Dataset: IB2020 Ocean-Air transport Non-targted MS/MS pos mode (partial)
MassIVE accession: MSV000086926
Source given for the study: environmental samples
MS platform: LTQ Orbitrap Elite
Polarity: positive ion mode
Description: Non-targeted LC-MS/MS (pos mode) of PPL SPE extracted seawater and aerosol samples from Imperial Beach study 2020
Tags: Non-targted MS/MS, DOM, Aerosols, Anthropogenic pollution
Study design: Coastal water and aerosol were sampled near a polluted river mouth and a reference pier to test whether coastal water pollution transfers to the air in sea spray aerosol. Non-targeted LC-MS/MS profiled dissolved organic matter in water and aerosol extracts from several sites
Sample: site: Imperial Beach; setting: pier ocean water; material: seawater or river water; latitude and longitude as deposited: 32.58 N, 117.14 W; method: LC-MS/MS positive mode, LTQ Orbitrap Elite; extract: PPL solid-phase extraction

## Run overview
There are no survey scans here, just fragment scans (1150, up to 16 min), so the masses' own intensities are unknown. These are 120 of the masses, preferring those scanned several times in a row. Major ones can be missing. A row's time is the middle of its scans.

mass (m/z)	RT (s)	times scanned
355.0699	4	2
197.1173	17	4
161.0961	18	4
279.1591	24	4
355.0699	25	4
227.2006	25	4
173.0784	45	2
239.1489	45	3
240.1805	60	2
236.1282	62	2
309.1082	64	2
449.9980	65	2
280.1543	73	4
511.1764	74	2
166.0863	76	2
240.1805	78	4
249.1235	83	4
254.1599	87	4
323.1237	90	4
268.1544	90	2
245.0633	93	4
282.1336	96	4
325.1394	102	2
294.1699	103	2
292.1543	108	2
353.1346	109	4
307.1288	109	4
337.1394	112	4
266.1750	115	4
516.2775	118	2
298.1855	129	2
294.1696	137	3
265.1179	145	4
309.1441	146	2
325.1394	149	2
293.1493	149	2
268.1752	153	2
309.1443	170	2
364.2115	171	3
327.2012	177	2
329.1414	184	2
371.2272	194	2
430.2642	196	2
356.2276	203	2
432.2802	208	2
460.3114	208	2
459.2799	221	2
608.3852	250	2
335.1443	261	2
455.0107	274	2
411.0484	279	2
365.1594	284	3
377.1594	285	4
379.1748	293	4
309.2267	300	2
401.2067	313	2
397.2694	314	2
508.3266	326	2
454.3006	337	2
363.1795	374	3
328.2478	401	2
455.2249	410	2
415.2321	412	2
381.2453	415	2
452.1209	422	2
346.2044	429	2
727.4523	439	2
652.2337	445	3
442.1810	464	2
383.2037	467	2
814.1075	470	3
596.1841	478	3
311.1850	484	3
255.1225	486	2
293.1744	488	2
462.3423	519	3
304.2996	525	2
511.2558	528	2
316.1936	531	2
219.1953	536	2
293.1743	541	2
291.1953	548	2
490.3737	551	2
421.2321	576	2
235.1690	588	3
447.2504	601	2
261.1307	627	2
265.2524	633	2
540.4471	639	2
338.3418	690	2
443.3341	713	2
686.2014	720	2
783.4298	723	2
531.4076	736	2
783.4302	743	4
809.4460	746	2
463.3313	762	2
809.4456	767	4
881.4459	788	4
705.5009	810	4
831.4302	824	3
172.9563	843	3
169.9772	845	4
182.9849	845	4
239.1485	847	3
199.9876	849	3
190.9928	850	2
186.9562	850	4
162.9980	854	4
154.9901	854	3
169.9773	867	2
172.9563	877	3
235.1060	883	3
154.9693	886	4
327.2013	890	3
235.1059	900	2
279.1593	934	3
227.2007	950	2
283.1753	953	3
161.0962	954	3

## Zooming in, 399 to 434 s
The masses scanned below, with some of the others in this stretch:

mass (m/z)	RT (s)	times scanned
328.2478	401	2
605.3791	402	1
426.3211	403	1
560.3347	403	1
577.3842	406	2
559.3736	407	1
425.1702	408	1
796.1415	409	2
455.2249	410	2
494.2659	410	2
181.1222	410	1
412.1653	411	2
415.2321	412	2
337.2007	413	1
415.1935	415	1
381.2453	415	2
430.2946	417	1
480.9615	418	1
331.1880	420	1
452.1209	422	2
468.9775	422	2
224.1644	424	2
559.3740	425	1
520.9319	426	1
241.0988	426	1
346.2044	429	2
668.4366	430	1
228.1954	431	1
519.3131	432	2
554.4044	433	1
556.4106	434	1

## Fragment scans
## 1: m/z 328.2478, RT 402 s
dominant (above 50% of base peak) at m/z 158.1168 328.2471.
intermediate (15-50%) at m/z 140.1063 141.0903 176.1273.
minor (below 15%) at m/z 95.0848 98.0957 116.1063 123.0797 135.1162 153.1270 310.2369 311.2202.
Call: Level 3: C18H33NO4 | [M+H]+ | CC(C)CC1NC(=O)CCCCCCCC(C)OC(=O)CC1O or isomer.
Assigned peaks:
  328.2471: C18H34NO4+ (precursor)
  310.2369: C18H32NO3+ loss of H2O
  176.1273: C8H18NO3+ loss of C10H16O
  158.1168: C8H16NO2+ loss of C10H18O2
  140.1063: C8H14NO+ loss of C10H20O3
  135.1162: C10H15+ loss of C8H19NO4
  123.0797: C8H11O+
  116.1063: C6H14NO+

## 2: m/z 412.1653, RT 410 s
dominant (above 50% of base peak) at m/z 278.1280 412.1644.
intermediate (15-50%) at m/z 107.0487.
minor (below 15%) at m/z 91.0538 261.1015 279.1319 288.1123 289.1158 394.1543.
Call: Level 2: Coelenteramide | C25H21N3O3 | [M+H]+ | O=C(Cc1ccc(O)cc1)Nc1ncc(-c2ccc(O)cc2)nc1Cc1ccccc1. Class: Benzenoids / Benzene and substituted derivatives.
Assigned peaks:
  412.1644: C25H22N3O3+ (precursor)
  394.1543: C25H20N3O2+ loss of H2O
  288.1123: C18H14N3O+ loss of C7H8O2
  278.1280: C17H16N3O+ (piece *Nc1ncc(-c2ccc(O)cc2)nc1Cc1ccccc1)
  261.1015: C17H13N2O+ (piece *c1ncc(-c2ccc(O)cc2)nc1Cc1ccccc1)
  107.0487: C7H7O+ hydroxybenzyl
  91.0538: C7H7+ benzyl/tropylium

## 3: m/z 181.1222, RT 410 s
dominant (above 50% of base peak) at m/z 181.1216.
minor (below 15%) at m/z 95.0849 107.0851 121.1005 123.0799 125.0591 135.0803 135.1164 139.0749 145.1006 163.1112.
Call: [M+H]+ of Dihydroactinidiolide (C11H16O2); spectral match. CC1(C)CCCC2(C)OC(=O)C=C12. Compound class: Organoheterocyclic compounds / Benzofurans.
Assigned peaks:
  181.1216: C11H17O2+ (precursor)
  163.1112: C11H15O+ loss of H2O
  145.1006: C11H13+ loss of 2 H2O
  139.0749: C8H11O2+ loss of C3H6
  135.1164: C10H15+ loss of CH2O2
  125.0591: C7H9O2+ loss of C4H8
  123.0799: C8H11O+ loss of C3H6O
  121.1005: C9H13+ loss of C2H4O2
  107.0851: C8H11+ loss of C3H6O2
  95.0849: C7H11+ loss of C4H6O2

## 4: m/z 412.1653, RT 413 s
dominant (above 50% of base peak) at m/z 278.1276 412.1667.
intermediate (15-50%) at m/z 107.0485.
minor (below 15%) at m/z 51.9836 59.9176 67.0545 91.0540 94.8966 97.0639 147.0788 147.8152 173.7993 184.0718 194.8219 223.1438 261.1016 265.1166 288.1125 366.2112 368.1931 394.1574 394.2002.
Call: Formula C25H21N3O3, ion [M+H]+. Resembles Coelenteramide (c1ccc(Cc2nc(-c3ccc(O)cc3)cnc2NC(=O)Cc2ccc(O)cc2)cc1) but not peak for peak; possibly an isomer. Belongs to Benzenoids / Benzene and substituted derivatives.
Assigned peaks:
  412.1667: C25H22N3O3+ (precursor)
  288.1125: C18H14N3O+ loss of C7H8O2
  278.1276: C17H16N3O+ loss of C8H6O2
  261.1016: C17H13N2O+ loss of C8H9NO2
  107.0485: C7H7O+
  91.0540: C7H7+

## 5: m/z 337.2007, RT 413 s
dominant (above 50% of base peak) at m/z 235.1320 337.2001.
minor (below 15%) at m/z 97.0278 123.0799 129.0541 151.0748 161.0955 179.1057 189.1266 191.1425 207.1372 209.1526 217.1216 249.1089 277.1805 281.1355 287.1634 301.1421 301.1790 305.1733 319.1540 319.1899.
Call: Ion formula C19H29O5+; adduct and structure open. (p = 1.00).
Assigned peaks:
  337.2001: C19H29O5+ (precursor)
  319.1899: C19H27O4+ loss of H2O
  305.1733: C18H25O4+ loss of CH4O
  235.1320: C14H19O3+ loss of C5H10O2
  207.1372: C13H19O2+ loss of C6H10O3
  189.1266: C13H17O+ loss of C6H12O4
  151.0748: C9H11O2+ loss of C10H18O3
  129.0541: C6H9O3+
  97.0278: C5H5O2+

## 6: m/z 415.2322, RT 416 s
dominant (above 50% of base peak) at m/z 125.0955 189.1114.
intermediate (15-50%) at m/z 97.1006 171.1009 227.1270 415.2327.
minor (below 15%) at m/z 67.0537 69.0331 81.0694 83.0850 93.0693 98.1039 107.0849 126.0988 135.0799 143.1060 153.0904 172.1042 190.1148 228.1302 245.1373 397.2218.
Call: Ion formula C21H35O8+; adduct and structure open. (p = 0.94).
Assigned peaks:
  415.2327: C21H35O8+ (precursor)
  227.1270: C12H19O4+ loss of C9H16O4
  189.1114: C9H17O4+
  171.1009: C9H15O3+
  153.0904: C9H13O2+
  143.1060: C8H15O2+
  135.0799: C9H11O+
  125.0955: C8H13O+
  107.0849: C8H11+
  97.1006: C7H13+
  83.0850: C6H11+

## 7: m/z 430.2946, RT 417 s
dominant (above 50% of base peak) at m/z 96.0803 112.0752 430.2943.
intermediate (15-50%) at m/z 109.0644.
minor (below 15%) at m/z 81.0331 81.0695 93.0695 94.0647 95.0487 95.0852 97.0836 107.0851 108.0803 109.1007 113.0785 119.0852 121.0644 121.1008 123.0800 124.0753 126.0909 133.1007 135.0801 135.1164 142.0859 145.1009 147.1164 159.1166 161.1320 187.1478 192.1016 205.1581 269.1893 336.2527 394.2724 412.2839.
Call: Ion formula C26H40NO4+; adduct and structure open. (p = 1.00).
Assigned peaks:
  430.2943: C26H40NO4+ (precursor)
  412.2839: C26H38NO3+ loss of H2O
  394.2724: C26H36NO2+ loss of 2 H2O
  336.2527: C20H34NO3+ loss of C6H6O
  269.1893: C19H25O+ loss of C7H15NO3
  205.1581: C14H21O+
  192.1016: C11H14NO2+
  187.1478: C14H19+
  161.1320: C12H17+
  159.1166: C12H15+
  147.1164: C11H15+
  145.1009: C11H13+
  142.0859: C7H12NO2+
  135.1164: C10H15+
  135.0801: C9H11O+
  133.1007: C10H13+
  126.0909: C7H12NO+
  124.0753: C7H10NO+
  123.0800: C8H11O+
  121.1008: C9H13+
  121.0644: C8H9O+
  119.0852: C9H11+
  112.0752: C6H10NO+
  109.1007: C8H13+
  109.0644: C7H9O+
  108.0803: C7H10N+
  107.0851: C8H11+
  96.0803: C6H10N+
  95.0852: C7H11+
  95.0487: C6H7O+
  94.0647: C6H8N+
  93.0695: C7H9+
  81.0695: C6H9+
  81.0331: C5H5O+

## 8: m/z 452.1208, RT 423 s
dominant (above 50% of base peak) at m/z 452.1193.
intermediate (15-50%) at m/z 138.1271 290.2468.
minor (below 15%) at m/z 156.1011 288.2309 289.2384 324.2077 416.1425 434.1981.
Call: Precursor loses HCl to 416.1425. Small ions: 138.1271 C9H16N+.

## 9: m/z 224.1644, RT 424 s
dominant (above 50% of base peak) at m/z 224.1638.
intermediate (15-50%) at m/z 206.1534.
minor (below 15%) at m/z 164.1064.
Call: Likely formula C13H21NO2 ([M+H]+, ion C13H22NO2+). (p = 0.87).
Assigned peaks:
  224.1638: C13H22NO2+ (precursor)
  206.1534: C13H20NO+ loss of H2O
  164.1064: C10H14NO+ loss of C3H8O

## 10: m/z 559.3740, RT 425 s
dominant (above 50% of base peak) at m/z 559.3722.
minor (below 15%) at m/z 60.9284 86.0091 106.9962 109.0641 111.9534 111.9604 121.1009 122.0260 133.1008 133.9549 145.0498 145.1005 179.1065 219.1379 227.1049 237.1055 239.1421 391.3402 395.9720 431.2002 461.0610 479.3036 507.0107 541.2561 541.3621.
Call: Tentative composition C32H51N2O6+. (p = 0.59).
Assigned peaks:
  559.3722: C32H51N2O6+ (precursor)
  541.3621: C32H49N2O5+ loss of H2O
  239.1421: C17H19O+
  227.1049: C15H15O2+
  219.1379: C14H19O2+
  179.1065: C11H15O2+
  145.1005: C11H13+
  145.0498: C6H9O4+
  133.1008: C10H13+
  121.1009: C9H13+
  109.0641: C7H9O+
  106.9962: C2H3O5+

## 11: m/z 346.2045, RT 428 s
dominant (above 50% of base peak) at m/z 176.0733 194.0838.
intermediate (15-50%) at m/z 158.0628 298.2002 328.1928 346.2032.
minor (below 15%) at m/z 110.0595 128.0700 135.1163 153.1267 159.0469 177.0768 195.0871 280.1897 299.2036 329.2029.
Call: Tentative composition C17H32NO4S+. (p = 0.87).
Assigned peaks:
  346.2032: C17H32NO4S+ (precursor)
  328.1928: C17H30NO3S+ loss of H2O
  298.2002: C16H28NO4+ loss of CH4S
  194.0838: C7H16NO3S+ loss of C10H16O
  176.0733: C7H14NO2S+ loss of C10H18O2
  159.0469: C7H11O2S+ loss of C10H21NO2
  158.0628: C7H12NOS+ loss of C10H20O3
  135.1163: C10H15+
  128.0700: C6H10NO2+
  110.0595: C6H8NO+

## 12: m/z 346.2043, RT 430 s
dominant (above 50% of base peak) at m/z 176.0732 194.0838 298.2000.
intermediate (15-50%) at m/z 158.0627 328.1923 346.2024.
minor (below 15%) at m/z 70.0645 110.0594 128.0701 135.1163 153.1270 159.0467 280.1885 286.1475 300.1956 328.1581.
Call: Tentative composition C17H32NO4S+. (p = 0.87).
Assigned peaks:
  346.2024: C17H32NO4S+ (precursor)
  328.1923: C17H30NO3S+ loss of H2O
  298.2000: C16H28NO4+ loss of CH4S
  194.0838: C7H16NO3S+ loss of C10H16O
  176.0732: C7H14NO2S+ loss of C10H18O2
  159.0467: C7H11O2S+ loss of C10H21NO2
  158.0627: C7H12NOS+ loss of C10H20O3
  135.1163: C10H15+
  128.0701: C6H10NO2+
  110.0594: C6H8NO+

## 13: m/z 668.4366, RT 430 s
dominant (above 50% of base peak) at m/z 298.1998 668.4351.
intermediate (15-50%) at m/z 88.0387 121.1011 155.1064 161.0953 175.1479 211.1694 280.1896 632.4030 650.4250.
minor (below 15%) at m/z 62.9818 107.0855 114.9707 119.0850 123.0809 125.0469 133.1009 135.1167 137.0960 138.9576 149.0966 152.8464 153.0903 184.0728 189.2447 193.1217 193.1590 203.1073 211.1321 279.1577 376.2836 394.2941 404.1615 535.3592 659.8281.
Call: Ion formula C36H62NO10+; adduct and structure open. (p = 0.93).
Assigned peaks:
  668.4351: C36H62NO10+ (precursor)
  650.4250: C36H60NO9+ loss of H2O
  535.3592: C31H51O7+ loss of C5H11NO3
  394.2941: C23H40NO4+
  376.2836: C23H38NO3+
  298.1998: C16H28NO4+
  280.1896: C16H26NO3+
  279.1577: C16H23O4+
  211.1321: C12H19O3+
  193.1217: C12H17O2+
  175.1479: C13H19+
  161.0953: C11H13O+
  155.1064: C9H15O2+
  153.0903: C9H13O2+
  137.0960: C9H13O+
  135.1167: C10H15+
  133.1009: C10H13+
  125.0469: C6H7NO2+•
  123.0809: C8H11O+
  121.1011: C9H13+
  119.0850: C9H11+
  107.0855: C8H11+
  88.0387: C3H6NO2+

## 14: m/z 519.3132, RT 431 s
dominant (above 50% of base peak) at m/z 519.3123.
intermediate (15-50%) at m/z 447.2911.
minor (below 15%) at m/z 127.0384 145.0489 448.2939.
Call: Likely formula C24H48O10 ([M+Na]+, ion C24H48NaO10+). (p = 0.76).
Assigned peaks:
  519.3123: C24H48NaO10+ (precursor)
  447.2911: C21H44NaO8+ loss of C3H4O2
  127.0384: C6H7O3+
Possible structures for C24H48O10 [M+Na]+ (probability):
  CCCCCCCOCCOCCOCCOCCOCCOCCOCCOCCC(=O)O, p=49%
  other, p=51%

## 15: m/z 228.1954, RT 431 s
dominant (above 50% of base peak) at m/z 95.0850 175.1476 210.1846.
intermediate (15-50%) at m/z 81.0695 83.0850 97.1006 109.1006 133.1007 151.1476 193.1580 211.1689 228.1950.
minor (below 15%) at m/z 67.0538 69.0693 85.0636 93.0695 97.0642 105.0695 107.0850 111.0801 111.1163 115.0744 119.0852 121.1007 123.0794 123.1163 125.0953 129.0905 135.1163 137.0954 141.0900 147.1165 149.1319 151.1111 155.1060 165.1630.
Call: Ion formula C13H26NO2+; adduct and structure open. (p = 1.00). Class: Fatty Acyls.
Assigned peaks:
  228.1950: C13H26NO2+ (precursor)
  211.1689: C13H23O2+ loss of NH3
  210.1846: C13H24NO+ loss of H2O
  193.1580: C13H21O+ loss of H2O + NH3
  175.1476: C13H19+ loss of 2 H2O + NH3
  165.1630: C12H21+ loss of CH5NO2
  155.1060: C9H15O2+ loss of C4H11N
  151.1476: C11H19+ loss of C2H7NO2
  151.1111: C10H15O+
  149.1319: C11H17+
  147.1165: C11H15+
  141.0900: C8H13O2+ loss of C5H13N
  135.1163: C10H15+
  133.1007: C10H13+
  129.0905: C7H13O2+ loss of C6H13N
  125.0953: C8H13O+ loss of C5H13NO
  123.1163: C9H15+ loss of C4H11NO2
  123.0794: C8H11O+
  121.1007: C9H13+
  119.0852: C9H11+
  111.1163: C8H15+ loss of C5H11NO2
  111.0801: C7H11O+ loss of C6H15NO
  109.1006: C8H13+ loss of C5H13NO2
  107.0850: C8H11+
  105.0695: C8H9+
  97.1006: C7H13+ loss of C6H13NO2
  97.0642: C6H9O+ loss of C7H17NO
  95.0850: C7H11+ loss of C6H15NO2
  93.0695: C7H9+
  83.0850: C6H11+ loss of C7H15NO2
  81.0695: C6H9+ loss of C7H17NO2
  69.0693: C5H9+ loss of C8H17NO2
  67.0538: C5H7+ loss of C8H19NO2

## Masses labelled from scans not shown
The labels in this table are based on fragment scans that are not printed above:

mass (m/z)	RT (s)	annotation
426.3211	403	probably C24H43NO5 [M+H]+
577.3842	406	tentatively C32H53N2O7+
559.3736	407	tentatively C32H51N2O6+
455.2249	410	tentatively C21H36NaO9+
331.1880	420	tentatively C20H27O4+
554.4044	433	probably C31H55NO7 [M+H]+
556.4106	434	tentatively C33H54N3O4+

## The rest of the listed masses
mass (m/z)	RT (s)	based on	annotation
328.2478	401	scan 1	tentatively CC(C)CC1NC(=O)CCCCCCCC(C)OC(=O)CC1O or an isomer, C18H33NO4 [M+H]+
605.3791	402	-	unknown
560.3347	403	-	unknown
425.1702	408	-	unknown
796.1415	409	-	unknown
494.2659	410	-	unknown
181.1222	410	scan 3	putatively Dihydroactinidiolide, C11H16O2 [M+H]+
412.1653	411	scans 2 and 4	putatively Coelenteramide, C25H21N3O3 [M+H]+
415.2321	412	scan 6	C21H35O8+
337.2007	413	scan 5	C19H29O5+
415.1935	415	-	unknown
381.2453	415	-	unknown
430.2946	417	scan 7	C26H40NO4+
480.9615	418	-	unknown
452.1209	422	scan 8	unknown
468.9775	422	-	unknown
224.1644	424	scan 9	probably C13H21NO2 [M+H]+
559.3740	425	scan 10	tentatively C32H51N2O6+
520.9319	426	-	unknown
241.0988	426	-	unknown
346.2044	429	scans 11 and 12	tentatively C17H32NO4S+
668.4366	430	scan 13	C36H62NO10+
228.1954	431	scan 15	C13H26NO2+
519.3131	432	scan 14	probably C24H48O10 [M+Na]+